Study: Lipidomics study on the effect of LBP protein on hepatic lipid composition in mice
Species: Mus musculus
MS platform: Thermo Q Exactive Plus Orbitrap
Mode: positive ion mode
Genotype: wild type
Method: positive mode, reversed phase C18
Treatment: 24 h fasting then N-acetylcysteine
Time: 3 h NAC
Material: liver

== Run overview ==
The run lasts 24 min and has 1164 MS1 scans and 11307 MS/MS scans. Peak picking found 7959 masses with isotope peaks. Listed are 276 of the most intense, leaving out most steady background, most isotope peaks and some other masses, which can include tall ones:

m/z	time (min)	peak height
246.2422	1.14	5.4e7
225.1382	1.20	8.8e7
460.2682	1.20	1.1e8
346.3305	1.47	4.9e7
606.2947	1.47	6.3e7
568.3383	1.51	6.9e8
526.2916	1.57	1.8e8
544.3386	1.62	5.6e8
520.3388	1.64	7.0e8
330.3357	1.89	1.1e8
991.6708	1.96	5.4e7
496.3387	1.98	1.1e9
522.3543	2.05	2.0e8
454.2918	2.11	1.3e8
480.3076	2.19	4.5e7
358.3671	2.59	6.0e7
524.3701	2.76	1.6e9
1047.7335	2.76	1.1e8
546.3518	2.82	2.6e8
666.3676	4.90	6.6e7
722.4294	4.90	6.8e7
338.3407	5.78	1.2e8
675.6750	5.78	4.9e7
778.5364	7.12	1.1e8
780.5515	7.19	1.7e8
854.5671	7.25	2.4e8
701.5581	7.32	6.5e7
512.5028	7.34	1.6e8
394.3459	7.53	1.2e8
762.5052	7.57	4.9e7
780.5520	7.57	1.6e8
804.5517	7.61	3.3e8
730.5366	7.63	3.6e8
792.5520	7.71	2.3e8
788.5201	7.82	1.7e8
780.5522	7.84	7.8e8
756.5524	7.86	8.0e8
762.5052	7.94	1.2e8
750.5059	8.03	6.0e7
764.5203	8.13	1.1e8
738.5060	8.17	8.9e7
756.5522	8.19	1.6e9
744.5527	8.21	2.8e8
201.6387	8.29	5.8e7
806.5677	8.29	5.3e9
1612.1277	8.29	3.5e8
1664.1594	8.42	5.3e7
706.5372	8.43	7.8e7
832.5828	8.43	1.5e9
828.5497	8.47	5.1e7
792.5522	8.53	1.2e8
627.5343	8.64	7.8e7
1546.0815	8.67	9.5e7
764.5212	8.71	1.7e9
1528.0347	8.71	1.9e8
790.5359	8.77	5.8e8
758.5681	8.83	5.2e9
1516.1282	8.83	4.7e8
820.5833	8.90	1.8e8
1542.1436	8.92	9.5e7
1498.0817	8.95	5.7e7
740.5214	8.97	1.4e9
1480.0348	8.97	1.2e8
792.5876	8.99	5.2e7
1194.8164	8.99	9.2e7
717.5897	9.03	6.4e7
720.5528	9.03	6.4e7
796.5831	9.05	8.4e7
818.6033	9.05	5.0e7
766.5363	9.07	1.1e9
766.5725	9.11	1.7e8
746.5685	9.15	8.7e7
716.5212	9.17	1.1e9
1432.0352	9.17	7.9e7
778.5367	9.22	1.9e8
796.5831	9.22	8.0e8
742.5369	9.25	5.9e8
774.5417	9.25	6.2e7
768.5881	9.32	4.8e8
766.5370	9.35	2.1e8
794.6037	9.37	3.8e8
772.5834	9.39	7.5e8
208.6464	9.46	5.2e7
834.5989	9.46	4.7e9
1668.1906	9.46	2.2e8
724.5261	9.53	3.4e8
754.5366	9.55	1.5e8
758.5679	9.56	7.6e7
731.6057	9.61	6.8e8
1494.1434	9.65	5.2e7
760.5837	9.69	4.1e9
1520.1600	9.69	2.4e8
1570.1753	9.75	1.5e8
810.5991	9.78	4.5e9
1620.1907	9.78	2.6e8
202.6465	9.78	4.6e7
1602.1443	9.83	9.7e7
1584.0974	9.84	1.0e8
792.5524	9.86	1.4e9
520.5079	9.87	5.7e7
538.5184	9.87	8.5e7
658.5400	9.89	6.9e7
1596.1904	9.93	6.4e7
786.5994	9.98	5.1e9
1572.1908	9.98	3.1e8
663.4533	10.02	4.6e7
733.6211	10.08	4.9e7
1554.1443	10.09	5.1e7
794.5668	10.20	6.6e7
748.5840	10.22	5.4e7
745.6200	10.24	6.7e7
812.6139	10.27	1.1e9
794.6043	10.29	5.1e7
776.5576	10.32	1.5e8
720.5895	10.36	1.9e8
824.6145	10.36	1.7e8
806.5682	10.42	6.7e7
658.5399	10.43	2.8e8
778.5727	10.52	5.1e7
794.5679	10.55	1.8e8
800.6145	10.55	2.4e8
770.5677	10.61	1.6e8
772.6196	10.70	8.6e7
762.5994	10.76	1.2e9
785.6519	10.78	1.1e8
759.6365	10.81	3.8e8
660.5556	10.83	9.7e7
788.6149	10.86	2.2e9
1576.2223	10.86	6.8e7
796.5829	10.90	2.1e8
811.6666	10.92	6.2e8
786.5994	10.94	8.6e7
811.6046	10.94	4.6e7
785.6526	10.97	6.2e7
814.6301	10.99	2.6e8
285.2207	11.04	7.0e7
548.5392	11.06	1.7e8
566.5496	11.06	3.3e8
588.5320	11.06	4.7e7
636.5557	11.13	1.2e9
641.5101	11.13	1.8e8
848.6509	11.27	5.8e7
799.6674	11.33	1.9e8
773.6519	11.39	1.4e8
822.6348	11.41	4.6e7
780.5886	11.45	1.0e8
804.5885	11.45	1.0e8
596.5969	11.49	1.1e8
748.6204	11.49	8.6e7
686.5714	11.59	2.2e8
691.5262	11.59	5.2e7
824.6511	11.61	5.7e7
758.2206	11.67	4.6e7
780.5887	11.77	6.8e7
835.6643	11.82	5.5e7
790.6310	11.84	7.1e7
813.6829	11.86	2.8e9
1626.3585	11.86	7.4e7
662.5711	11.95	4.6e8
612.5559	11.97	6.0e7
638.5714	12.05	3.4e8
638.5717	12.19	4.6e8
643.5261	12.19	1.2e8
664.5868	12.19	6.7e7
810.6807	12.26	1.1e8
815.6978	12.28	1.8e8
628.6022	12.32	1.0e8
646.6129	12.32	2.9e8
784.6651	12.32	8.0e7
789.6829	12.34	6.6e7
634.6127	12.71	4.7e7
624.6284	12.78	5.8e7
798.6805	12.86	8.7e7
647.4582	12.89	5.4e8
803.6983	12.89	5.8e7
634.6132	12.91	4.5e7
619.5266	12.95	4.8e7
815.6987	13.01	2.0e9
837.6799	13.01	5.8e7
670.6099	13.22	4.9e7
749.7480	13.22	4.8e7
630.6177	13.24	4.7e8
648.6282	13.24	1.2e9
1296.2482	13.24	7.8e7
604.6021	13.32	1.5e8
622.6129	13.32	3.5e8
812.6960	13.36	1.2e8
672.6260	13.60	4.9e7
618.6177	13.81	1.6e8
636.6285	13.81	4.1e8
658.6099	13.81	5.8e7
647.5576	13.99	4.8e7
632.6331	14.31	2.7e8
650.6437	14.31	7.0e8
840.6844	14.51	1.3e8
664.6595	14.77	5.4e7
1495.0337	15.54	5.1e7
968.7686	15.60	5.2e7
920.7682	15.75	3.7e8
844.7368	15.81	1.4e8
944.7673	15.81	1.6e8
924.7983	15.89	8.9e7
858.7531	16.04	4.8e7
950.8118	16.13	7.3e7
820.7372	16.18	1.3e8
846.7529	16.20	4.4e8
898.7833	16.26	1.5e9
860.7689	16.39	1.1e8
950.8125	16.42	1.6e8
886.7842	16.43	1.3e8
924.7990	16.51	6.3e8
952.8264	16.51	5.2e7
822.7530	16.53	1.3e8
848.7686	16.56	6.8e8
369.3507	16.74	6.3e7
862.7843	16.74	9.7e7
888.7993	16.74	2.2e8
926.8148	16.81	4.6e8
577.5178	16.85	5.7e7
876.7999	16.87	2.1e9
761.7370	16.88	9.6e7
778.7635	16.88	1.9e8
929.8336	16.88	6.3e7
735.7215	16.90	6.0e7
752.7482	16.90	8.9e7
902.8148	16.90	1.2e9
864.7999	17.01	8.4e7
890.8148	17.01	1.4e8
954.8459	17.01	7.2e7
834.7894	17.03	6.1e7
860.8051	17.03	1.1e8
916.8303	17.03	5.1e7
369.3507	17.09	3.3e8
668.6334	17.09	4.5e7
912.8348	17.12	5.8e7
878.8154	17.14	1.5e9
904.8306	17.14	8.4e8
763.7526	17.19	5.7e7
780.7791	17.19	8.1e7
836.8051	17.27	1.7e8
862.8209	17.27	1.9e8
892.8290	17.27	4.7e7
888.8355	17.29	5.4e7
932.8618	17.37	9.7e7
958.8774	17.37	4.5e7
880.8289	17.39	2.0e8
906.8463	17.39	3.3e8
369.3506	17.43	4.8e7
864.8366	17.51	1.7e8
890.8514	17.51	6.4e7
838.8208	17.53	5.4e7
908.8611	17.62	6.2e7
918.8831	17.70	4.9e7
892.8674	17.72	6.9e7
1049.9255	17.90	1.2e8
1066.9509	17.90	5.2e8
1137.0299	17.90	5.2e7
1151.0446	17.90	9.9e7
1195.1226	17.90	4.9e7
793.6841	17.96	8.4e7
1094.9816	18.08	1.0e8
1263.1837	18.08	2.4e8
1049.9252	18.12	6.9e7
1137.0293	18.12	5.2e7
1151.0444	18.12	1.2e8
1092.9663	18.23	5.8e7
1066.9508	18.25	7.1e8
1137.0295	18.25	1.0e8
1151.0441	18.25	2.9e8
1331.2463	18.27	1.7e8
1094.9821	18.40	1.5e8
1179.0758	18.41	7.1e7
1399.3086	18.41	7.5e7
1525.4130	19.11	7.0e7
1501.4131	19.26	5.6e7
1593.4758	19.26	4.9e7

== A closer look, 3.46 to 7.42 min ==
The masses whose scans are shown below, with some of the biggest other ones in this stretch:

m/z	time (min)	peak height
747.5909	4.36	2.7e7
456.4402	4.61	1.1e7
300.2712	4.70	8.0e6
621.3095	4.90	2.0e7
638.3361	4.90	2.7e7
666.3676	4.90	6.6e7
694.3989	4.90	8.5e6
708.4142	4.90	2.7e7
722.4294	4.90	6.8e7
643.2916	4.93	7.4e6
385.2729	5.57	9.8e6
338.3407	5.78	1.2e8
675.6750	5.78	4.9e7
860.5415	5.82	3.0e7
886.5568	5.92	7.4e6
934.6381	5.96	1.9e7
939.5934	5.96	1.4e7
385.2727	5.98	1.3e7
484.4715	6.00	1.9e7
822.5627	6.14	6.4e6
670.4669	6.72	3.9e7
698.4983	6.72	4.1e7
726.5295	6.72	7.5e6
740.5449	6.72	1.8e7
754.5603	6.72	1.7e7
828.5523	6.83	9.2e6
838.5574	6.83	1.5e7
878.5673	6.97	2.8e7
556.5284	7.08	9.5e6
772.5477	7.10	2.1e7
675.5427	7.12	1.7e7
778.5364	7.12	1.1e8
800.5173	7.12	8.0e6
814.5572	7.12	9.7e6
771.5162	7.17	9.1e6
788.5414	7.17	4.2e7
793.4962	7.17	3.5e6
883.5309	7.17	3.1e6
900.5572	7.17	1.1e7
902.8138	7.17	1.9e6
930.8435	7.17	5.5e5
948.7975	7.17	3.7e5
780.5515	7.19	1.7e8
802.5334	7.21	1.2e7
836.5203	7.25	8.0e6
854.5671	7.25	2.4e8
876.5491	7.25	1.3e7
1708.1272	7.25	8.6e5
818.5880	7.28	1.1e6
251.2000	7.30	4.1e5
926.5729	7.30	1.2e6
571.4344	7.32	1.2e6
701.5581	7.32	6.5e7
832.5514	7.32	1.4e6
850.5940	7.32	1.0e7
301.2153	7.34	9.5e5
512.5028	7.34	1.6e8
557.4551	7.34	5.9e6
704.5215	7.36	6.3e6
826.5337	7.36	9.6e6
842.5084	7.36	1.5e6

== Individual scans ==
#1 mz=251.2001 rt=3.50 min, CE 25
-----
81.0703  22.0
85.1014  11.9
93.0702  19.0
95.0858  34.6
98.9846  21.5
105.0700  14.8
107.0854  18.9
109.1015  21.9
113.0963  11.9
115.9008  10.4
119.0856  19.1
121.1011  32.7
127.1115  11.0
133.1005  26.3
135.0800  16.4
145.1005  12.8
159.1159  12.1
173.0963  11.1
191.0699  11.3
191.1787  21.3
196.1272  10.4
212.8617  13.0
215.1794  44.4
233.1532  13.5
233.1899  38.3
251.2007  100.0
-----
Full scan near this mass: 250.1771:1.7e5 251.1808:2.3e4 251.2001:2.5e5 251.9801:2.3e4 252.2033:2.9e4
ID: The ion is C16H27O2+.
Peak assignments:
  81.0703 = C6H9+ loss of C10H18O2
  85.1014 = C6H13+ loss of C10H14O2
  93.0702 = C7H9+ loss of C9H18O2
  95.0858 = C7H11+ loss of C9H16O2
  105.0700 = C8H9+ loss of C8H18O2
  107.0854 = C8H11+ loss of C8H16O2
  109.1015 = C8H13+ loss of C8H14O2
  113.0963 = C7H13O+ loss of C9H14O
  119.0856 = C9H11+ loss of C7H16O2
  121.1011 = C9H13+ loss of C7H14O2
  127.1115 = C8H15O+ loss of C8H12O
  133.1005 = C10H13+ loss of C6H14O2
  135.0800 = C9H11O+ loss of C7H16O
  215.1794 = C16H23+ loss of 2 H2O
  233.1899 = C16H25O+ loss of H2O
  251.2007 = C16H27O2+ (precursor)

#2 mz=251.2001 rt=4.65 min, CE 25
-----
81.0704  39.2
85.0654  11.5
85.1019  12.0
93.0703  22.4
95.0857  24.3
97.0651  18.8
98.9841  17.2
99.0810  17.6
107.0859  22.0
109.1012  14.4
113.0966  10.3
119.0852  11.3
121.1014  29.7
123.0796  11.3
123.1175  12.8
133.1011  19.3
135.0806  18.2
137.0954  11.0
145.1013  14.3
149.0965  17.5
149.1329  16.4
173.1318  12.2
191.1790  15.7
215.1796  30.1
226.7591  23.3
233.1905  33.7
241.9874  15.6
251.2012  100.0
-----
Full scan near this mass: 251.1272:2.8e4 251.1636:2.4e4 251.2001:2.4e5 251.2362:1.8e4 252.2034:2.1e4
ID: The ion is C16H27O2+.
Peak assignments:
  81.0704 = C6H9+ loss of C10H18O2
  85.0654 = C5H9O+ loss of C11H18O
  85.1019 = C6H13+ loss of C10H14O2
  93.0703 = C7H9+ loss of C9H18O2
  95.0857 = C7H11+ loss of C9H16O2
  97.0651 = C6H9O+ loss of C10H18O
  99.0810 = C6H11O+ loss of C10H16O
  107.0859 = C8H11+ loss of C8H16O2
  109.1012 = C8H13+ loss of C8H14O2
  113.0966 = C7H13O+ loss of C9H14O
  119.0852 = C9H11+ loss of C7H16O2
  121.1014 = C9H13+ loss of C7H14O2
  123.1175 = C9H15+ loss of C7H12O2
  133.1011 = C10H13+ loss of C6H14O2
  135.0806 = C9H11O+ loss of C7H16O
  137.0954 = C9H13O+ loss of C7H14O
  149.0965 = C10H13O+ loss of C6H14O
  149.1329 = C11H17+ loss of C5H10O2
  191.1790 = C14H23+ loss of C2H4O2
  215.1796 = C16H23+ loss of 2 H2O
  233.1905 = C16H25O+ loss of H2O
  251.2012 = C16H27O2+ (precursor)

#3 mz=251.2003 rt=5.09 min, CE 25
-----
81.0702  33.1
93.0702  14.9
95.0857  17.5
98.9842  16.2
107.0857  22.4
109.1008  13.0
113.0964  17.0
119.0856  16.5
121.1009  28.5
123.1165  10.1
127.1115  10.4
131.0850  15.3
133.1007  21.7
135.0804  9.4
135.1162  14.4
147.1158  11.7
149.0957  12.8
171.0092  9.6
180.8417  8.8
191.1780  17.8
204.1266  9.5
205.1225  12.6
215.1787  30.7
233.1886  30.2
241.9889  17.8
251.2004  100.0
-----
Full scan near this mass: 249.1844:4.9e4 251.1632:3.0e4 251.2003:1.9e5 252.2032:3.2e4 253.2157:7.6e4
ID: The ion is C16H27O2+.
Candidates for C16H26O2 [M+H]+, with the chance of each:
  Sclareolide, CC1(C)CCCC2(C)C1CCC1(C)OC(=O)CC12, p=0.10
  something else, p=0.90
Peak assignments:
  81.0702 = C6H9+ loss of C10H18O2
  93.0702 = C7H9+ loss of C9H18O2
  95.0857 = C7H11+ loss of C9H16O2
  107.0857 = C8H11+ loss of C8H16O2
  109.1008 = C8H13+ loss of C8H14O2
  113.0964 = C7H13O+ loss of C9H14O
  119.0856 = C9H11+ loss of C7H16O2
  121.1009 = C9H13+ loss of C7H14O2
  123.1165 = C9H15+ loss of C7H12O2
  127.1115 = C8H15O+ loss of C8H12O
  131.0850 = C10H11+
  133.1007 = C10H13+ loss of C6H14O2
  135.0804 = C9H11O+ loss of C7H16O
  135.1162 = C10H15+ loss of C6H12O2
  149.0957 = C10H13O+ loss of C6H14O
  251.2004 = C16H27O2+ (precursor)

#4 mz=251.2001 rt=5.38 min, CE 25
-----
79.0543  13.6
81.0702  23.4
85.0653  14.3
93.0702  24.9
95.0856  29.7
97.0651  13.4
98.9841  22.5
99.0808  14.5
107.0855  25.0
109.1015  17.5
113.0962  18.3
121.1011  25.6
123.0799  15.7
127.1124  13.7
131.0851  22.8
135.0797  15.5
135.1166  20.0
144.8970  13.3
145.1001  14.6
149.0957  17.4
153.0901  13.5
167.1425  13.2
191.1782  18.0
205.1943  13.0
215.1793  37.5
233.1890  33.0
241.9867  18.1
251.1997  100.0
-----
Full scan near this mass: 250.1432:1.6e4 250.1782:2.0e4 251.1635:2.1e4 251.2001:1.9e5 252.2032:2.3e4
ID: The ion is C16H27O2+.
Peak assignments:
  79.0543 = C6H7+ loss of C10H20O2
  81.0702 = C6H9+ loss of C10H18O2
  85.0653 = C5H9O+ loss of C11H18O
  93.0702 = C7H9+ loss of C9H18O2
  95.0856 = C7H11+ loss of C9H16O2
  97.0651 = C6H9O+ loss of C10H18O
  99.0808 = C6H11O+ loss of C10H16O
  107.0855 = C8H11+ loss of C8H16O2
  109.1015 = C8H13+ loss of C8H14O2
  113.0962 = C7H13O+ loss of C9H14O
  121.1011 = C9H13+ loss of C7H14O2
  123.0799 = C8H11O+ loss of C8H16O
  127.1124 = C8H15O+ loss of C8H12O
  131.0851 = C10H11+
  135.1166 = C10H15+ loss of C6H12O2
  149.0957 = C10H13O+ loss of C6H14O
  167.1425 = C11H19O+ loss of C5H8O
  215.1793 = C16H23+ loss of 2 H2O
  251.1997 = C16H27O2+ (precursor)

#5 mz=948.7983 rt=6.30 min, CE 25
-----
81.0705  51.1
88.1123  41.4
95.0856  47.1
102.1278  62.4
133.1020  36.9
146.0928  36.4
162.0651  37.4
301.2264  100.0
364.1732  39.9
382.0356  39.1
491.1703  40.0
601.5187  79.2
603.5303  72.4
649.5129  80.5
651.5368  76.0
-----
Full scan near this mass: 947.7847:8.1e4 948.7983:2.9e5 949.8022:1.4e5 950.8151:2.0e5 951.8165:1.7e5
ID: The ion is C61H106NO6+.
Peak assignments:
  81.0705 = C6H9+
  95.0856 = C7H11+
  133.1020 = C10H13+
  601.5187 = C39H69O4+
  651.5368 = C43H71O4+

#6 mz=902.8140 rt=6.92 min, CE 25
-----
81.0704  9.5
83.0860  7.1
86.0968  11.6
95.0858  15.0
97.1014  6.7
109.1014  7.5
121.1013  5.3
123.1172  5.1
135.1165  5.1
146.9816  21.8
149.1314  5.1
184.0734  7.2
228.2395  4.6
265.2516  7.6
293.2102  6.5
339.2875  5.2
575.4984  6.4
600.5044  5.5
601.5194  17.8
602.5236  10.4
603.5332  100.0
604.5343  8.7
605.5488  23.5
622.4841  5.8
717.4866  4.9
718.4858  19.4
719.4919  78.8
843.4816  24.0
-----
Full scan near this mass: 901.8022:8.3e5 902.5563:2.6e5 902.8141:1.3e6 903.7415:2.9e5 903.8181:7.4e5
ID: The ion is C57H108NO6+.
Peak assignments:
  81.0704 = C6H9+
  83.0860 = C6H11+
  95.0858 = C7H11+
  97.1014 = C7H13+
  109.1014 = C8H13+
  121.1013 = C9H13+
  123.1172 = C9H15+
  135.1165 = C10H15+
  601.5194 = C39H69O4+
  603.5332 = C39H71O4+
  605.5488 = C39H73O4+

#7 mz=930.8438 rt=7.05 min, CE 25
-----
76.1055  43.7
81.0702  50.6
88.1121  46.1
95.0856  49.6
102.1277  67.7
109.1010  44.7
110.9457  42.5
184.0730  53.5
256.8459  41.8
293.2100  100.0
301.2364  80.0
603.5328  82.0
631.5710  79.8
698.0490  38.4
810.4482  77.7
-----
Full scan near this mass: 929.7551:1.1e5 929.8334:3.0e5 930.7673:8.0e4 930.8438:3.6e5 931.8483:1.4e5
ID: The ion is best explained as C59H112NO6+.
Peak assignments:
  81.0702 = C6H9+
  88.1121 = C5H14N+
  95.0856 = C7H11+
  102.1277 = C6H16N+
  109.1010 = C8H13+

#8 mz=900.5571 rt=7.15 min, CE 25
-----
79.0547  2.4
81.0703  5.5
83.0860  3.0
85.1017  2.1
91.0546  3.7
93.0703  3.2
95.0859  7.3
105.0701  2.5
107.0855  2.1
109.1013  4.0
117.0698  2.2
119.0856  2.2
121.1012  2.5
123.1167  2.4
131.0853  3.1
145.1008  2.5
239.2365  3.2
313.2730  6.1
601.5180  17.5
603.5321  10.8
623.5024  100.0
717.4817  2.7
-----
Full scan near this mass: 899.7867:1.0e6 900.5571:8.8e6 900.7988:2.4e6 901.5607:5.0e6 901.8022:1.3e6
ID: [M+NH4]+ of PI 38:6, C47H79O13P (rule-based lipid annotation).
Peak assignments:
  81.0703 = C6H9+
  95.0859 = C7H11+
  313.2730 = C19H37O3+
  601.5180 = C39H69O4+

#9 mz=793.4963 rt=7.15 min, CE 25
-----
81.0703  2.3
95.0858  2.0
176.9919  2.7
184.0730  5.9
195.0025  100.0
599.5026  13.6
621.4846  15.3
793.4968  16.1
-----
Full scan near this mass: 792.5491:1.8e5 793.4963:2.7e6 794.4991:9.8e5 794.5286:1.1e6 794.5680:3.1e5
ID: Ion C42H75NaO10P+, likely [M+Na]+ of C42H75O10P; structure open. Likely class: Glycerophospholipids.
Peak assignments:
  195.0025 = C3H9NaO6P+
  793.4968 = C42H75NaO10P+ (precursor)

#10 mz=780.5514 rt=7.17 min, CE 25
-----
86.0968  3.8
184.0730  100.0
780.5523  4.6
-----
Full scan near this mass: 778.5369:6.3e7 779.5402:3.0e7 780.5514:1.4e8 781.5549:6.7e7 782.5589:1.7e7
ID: The ion is C42H80NNaO8P+. Likely class: Glycerophospholipids. Another ion of the same compound would help confirm this.

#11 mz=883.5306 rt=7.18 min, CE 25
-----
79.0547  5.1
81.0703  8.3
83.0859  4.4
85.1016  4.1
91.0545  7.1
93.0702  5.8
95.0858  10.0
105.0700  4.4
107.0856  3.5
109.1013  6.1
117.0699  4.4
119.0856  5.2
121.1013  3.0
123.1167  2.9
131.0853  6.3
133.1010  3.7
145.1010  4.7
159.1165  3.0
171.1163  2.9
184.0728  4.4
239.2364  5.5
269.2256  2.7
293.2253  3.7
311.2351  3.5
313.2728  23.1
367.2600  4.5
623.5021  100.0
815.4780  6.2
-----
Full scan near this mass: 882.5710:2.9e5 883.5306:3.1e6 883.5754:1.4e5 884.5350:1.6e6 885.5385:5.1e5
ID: Appears at about the same time as scan 8, and together they fit one molecule, C47H79O13P, as [M+NH4]+ there and [M+H]+ here. [M+H]+ of PI 38:6, C47H79O13P.
Peak assignments:
  79.0547 = C6H7+
  81.0703 = C6H9+
  83.0859 = C6H11+
  85.1016 = C6H13+
  91.0545 = C7H7+
  93.0702 = C7H9+
  95.0858 = C7H11+
  105.0700 = C8H9+
  109.1013 = C8H13+
  117.0699 = C9H9+
  119.0856 = C9H11+
  131.0853 = C10H11+
  145.1010 = C11H13+
  239.2364 = C16H31O+
  367.2600 = C18H40O5P+

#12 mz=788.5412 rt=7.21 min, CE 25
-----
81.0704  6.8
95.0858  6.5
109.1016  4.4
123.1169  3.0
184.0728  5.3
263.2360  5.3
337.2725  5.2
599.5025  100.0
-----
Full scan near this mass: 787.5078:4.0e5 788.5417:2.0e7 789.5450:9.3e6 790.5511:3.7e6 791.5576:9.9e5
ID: Appears at about the same time as scan 9, and together they fit one molecule, C42H75O10P, as [M+Na]+ there and [M+NH4]+ here. phosphatidylglycerol (or its isomer BMP); PG 36:4; C42H75O10P; [M+NH4]+. Sum composition; the individual chains are not resolved.
Peak assignments:
  81.0704 = C6H9+
  95.0858 = C7H11+
  109.1016 = C8H13+
  599.5025 = C39H67O4+

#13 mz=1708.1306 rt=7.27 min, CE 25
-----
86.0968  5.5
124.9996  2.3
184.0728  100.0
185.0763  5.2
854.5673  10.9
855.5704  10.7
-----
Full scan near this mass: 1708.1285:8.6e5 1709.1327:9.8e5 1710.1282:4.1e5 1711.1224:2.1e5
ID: Probably PC 42:10, C50H80NO8P, as [2M+H]+. Another ion of the same compound would help confirm this.
Peak assignments:
  86.0968 = C5H12N+
  184.0728 = C5H15NO4P+

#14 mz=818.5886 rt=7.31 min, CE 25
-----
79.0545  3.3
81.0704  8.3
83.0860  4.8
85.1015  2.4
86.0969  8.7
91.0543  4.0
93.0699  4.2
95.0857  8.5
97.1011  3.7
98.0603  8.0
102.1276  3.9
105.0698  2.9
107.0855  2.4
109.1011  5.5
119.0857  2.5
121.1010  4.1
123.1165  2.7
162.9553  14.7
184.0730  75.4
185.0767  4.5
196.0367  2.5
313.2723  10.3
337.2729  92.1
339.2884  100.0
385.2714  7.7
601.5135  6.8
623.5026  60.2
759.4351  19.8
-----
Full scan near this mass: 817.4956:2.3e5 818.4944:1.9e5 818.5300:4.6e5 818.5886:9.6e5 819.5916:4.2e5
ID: [M+H]+ of PS 38:1, C44H84NO10P.
Peak assignments:
  81.0704 = C6H9+
  83.0860 = C6H11+
  86.0969 = C5H12N+
  91.0543 = C7H7+
  93.0699 = C7H9+
  95.0857 = C7H11+
  98.0603 = C5H8NO+
  109.1011 = C8H13+
  121.1010 = C9H13+
  184.0730 = C5H15NO4P+
  337.2729 = C21H37O3+
  339.2884 = C21H39O3+
  385.2714 = C18H42O6P+

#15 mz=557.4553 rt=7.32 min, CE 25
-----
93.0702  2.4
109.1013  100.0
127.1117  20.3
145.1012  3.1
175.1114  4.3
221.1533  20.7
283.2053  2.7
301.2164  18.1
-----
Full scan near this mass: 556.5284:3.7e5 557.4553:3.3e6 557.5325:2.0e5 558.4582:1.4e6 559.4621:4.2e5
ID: The ion is C36H61O4+.
Peak assignments:
  109.1013 = C8H13+
  127.1117 = C8H15O+
  175.1114 = C12H15O+
  221.1533 = C14H21O2+
  301.2164 = C20H29O2+

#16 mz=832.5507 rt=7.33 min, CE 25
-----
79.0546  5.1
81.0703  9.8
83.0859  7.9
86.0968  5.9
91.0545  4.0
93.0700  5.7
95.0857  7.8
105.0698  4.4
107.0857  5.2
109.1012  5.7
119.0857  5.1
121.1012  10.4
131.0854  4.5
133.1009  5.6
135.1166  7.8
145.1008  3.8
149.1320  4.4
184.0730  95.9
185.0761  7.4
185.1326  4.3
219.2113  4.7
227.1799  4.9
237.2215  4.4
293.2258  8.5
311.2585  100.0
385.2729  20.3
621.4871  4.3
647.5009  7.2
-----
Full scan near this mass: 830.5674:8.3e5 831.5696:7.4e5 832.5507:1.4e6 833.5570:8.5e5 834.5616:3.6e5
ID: By mass alone: 135.1166 C10H15+, 133.1009 C10H13+, 121.1012 C9H13+, 119.0857 C9H11+, 109.1012 C8H13+, 107.0857 C8H11+, 95.0857 C7H11+, 93.0700 C7H9+, 86.0968 C5H12N+, 83.0859 C6H11+, 81.0703 C6H9+, 79.0546 C6H7+.

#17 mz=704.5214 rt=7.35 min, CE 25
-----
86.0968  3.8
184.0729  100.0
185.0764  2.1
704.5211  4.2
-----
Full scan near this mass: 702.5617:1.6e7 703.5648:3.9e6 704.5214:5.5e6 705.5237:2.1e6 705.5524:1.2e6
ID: [M+H]+ of PC 30:1, C38H74NO8P (rule-based lipid annotation).
Peak assignments:
  184.0729 = C5H15NO4P+
  704.5211 = C38H75NO8P+ (precursor)

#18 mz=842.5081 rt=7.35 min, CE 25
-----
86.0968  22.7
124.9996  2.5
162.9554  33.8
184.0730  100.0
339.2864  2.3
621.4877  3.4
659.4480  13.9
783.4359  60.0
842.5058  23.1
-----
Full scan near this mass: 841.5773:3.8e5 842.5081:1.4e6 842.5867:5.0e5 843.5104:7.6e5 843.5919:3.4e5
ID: [M+K]+ of PC 38:7, C46H78NO8P. Another ion of the same compound would help confirm this.
Peak assignments:
  86.0968 = C5H12N+
  162.9554 = C2H5KO4P+
  783.4359 = C43H69KO8P+ loss of C3H9N
  842.5058 = C46H78KNO8P+ (precursor)

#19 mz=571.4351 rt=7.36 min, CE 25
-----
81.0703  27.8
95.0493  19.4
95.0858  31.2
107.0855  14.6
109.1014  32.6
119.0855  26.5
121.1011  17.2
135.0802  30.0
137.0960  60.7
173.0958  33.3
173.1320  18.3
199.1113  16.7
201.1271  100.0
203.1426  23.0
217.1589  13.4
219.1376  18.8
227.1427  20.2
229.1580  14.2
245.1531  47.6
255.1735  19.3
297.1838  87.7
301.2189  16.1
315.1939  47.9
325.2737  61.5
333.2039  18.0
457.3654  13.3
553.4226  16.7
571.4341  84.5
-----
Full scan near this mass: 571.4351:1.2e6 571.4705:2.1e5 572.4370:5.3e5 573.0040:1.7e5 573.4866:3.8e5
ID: By mass alone: 173.1320 C13H17+, 121.1011 C9H13+, 119.0855 C9H11+, 109.1014 C8H13+, 107.0855 C8H11+, 95.0858 C7H11+, 95.0493 C6H7O+, 81.0703 C6H9+.

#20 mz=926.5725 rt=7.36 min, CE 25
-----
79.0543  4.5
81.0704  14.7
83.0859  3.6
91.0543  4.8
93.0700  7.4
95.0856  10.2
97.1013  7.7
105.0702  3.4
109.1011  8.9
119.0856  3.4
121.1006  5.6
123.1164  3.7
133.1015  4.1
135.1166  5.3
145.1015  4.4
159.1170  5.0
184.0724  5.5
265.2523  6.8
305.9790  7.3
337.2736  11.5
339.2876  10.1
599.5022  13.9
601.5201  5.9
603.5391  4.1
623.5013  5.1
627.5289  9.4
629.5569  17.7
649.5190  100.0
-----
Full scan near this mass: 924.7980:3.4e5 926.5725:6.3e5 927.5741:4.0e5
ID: PI 40:7, C49H81O13P, [M+NH4]+; phosphatidylinositol by its class-specific fragments.
Peak assignments:
  79.0543 = C6H7+
  81.0704 = C6H9+
  91.0543 = C7H7+
  93.0700 = C7H9+
  95.0856 = C7H11+
  97.1013 = C7H13+
  109.1011 = C8H13+
  121.1006 = C9H13+
  133.1015 = C10H13+
  135.1166 = C10H15+
  145.1015 = C11H13+
  159.1170 = C12H15+
  265.2523 = C18H33O+
  337.2736 = C21H37O3+
  599.5022 = C39H67O4+
  601.5201 = C39H69O4+
  623.5013 = C34H72O7P+
  629.5569 = C44H71NO+•

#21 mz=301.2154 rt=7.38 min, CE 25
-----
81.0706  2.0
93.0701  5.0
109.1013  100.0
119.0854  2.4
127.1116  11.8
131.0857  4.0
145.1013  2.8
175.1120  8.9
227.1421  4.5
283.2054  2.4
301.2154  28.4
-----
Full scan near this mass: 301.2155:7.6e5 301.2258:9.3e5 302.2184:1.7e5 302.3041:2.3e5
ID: Elutes with scan 15, whose fragments include this mass, so it may be a piece formed before the scan. Going by this scan only: The ion is C20H29O2+.
Peak assignments:
  93.0701 = C7H9+
  109.1013 = C8H13+ loss of C12H16O2
  127.1116 = C8H15O+ loss of C12H14O
  175.1120 = C12H15O+ loss of C8H14O
  301.2154 = C20H29O2+ (precursor)

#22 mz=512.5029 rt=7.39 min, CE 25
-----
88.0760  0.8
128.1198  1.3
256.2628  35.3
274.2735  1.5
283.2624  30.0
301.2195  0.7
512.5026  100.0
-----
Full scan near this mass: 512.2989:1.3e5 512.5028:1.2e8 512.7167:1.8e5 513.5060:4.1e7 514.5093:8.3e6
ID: The ion is C32H66NO3+.
Peak assignments:
  256.2628 = C16H34NO+
  274.2735 = C16H36NO2+
  283.2624 = C18H35O2+
  512.5026 = C32H66NO3+ (precursor)

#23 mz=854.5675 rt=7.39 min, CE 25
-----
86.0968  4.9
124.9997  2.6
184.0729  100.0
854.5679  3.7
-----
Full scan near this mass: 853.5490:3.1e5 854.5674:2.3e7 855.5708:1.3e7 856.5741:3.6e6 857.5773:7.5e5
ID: Comes out with scan 13, and the two masses fit one molecule, C50H80NO8P, as [2M+H]+ there and [M+H]+ here. [M+H]+ of PC 42:10, C50H80NO8P.
Peak assignments:
  86.0968 = C5H12N+
  184.0729 = C5H15NO4P+
  854.5679 = C50H81NO8P+ (precursor)

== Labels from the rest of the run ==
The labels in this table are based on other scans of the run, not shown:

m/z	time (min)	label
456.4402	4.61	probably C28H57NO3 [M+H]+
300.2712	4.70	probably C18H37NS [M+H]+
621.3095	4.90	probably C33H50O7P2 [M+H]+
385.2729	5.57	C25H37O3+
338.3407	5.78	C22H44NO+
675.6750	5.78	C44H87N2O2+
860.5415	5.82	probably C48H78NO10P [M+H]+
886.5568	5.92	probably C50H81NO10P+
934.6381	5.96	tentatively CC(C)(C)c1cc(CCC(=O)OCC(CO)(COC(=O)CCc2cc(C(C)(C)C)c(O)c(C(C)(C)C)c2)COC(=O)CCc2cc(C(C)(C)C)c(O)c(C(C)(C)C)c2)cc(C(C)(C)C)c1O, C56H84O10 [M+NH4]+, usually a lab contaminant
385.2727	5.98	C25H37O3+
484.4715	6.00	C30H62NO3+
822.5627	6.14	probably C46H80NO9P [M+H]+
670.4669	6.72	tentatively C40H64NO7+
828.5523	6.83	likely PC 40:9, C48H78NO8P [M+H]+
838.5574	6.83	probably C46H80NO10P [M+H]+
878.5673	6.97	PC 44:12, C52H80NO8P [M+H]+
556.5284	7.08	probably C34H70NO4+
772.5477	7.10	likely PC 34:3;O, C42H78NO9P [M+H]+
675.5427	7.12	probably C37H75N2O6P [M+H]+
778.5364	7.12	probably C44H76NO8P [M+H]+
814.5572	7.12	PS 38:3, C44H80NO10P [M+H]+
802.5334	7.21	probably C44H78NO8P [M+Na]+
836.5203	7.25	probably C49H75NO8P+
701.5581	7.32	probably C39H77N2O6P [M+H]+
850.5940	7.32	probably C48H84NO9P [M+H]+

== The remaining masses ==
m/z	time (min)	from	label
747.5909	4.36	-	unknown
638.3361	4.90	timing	probably [M+NH4]+ of the molecule that gives 621.3095 (C33H50O7P2)
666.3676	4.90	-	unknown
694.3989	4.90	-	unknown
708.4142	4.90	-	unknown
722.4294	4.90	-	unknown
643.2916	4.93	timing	probably [M+Na]+ of the molecule that gives 621.3095 (C33H50O7P2)
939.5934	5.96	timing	probably [M+Na]+ of the molecule that gives 934.6381 (C56H84O10), usually a lab contaminant
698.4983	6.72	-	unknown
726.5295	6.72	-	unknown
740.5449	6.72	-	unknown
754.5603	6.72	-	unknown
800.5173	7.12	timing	probably [M+Na]+ of the molecule that gives 778.5364 (C44H76NO8P)
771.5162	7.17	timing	probably [M+H]+ of the molecule that gives 788.5414 (PG 36:4 or its isomer BMP)
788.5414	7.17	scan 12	PG 36:4 or its isomer BMP, C42H75O10P [M+NH4]+
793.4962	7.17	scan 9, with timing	probably [M+Na]+ of the molecule that gives 788.5414 (PG 36:4 or its isomer BMP)
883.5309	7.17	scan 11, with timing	probably [M+H]+ of the molecule that gives 900.5572 (PI 38:6)
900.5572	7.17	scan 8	PI 38:6, C47H79O13P [M+NH4]+
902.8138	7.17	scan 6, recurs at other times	C57H108NO6+ (perhaps background, or a peak's tail)
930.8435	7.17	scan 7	C59H112NO6+
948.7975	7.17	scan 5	C61H106NO6+
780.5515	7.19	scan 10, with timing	probably C42H80NNaO8P+, though it may just be [M+H]+ of the molecule that gives 802.5334 (C44H78NO8P)
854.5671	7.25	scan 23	PC 42:10, C50H80NO8P [M+H]+
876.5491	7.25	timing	probably [M+Na]+ of the molecule that gives 854.5671 (PC 42:10)
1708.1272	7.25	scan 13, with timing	probably [2M+H]+ of the molecule that gives 854.5671 (PC 42:10)
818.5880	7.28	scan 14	PS 38:1, C44H84NO10P [M+H]+
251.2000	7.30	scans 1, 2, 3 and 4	C16H27O2+
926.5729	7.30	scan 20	PI 40:7, C49H81O13P [M+NH4]+
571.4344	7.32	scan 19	unknown
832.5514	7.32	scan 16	unknown
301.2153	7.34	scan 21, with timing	C20H29O2+, probably an in-source fragment of the molecule that gives 557.4551 (C36H61O4+)
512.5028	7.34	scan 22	C32H66NO3+
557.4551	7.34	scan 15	C36H61O4+
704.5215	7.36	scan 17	PC 30:1, C38H74NO8P [M+H]+
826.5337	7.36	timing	probably [M+Na]+ of the molecule that gives 842.5084 (likely PC 38:7)
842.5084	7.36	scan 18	likely PC 38:7, C46H78NO8P [M+K]+

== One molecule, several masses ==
- At 4.90 min, 3 masses probably come from one molecule, C33H50O7P2: 621.3095 [M+H]+, 643.2916 [M+Na]+ and 638.3361 [M+NH4]+.
- At 5.96 min, 2 masses probably come from one molecule, tentatively CC(C)(C)c1cc(CCC(=O)OCC(CO)(COC(=O)CCc2cc(C(C)(C)C)c(O)c(C(C)(C)C)c2)COC(=O)CCc2cc(C(C)(C)C)c(O)c(C(C)(C)C)c2)cc(C(C)(C)C)c1O (C56H84O10), usually a lab contaminant: 934.6381 [M+NH4]+ and 939.5934 [M+Na]+.
- At 7.12 min, 2 masses probably come from one molecule, C44H76NO8P: 778.5364 [M+H]+ and 800.5173 [M+Na]+.
- At 7.17 min, 3 masses probably come from one molecule, PG 36:4 or its isomer BMP (C42H75O10P): 788.5414 [M+NH4]+, 771.5162 [M+H]+ and 793.4962 [M+Na]+.
- At 7.17 min, 2 masses probably come from one molecule, PI 38:6 (C47H79O13P): 900.5572 [M+NH4]+ and 883.5309 [M+H]+.
- At 7.25 min, 3 masses probably come from one molecule, PC 42:10 (C50H80NO8P): 854.5671 [M+H]+, 876.5491 [M+Na]+ and 1708.1272 [2M+H]+.
- At 7.36 min, 2 masses probably come from one molecule, likely PC 38:7 (C46H78NO8P): 842.5084 [M+K]+ and 826.5337 [M+Na]+.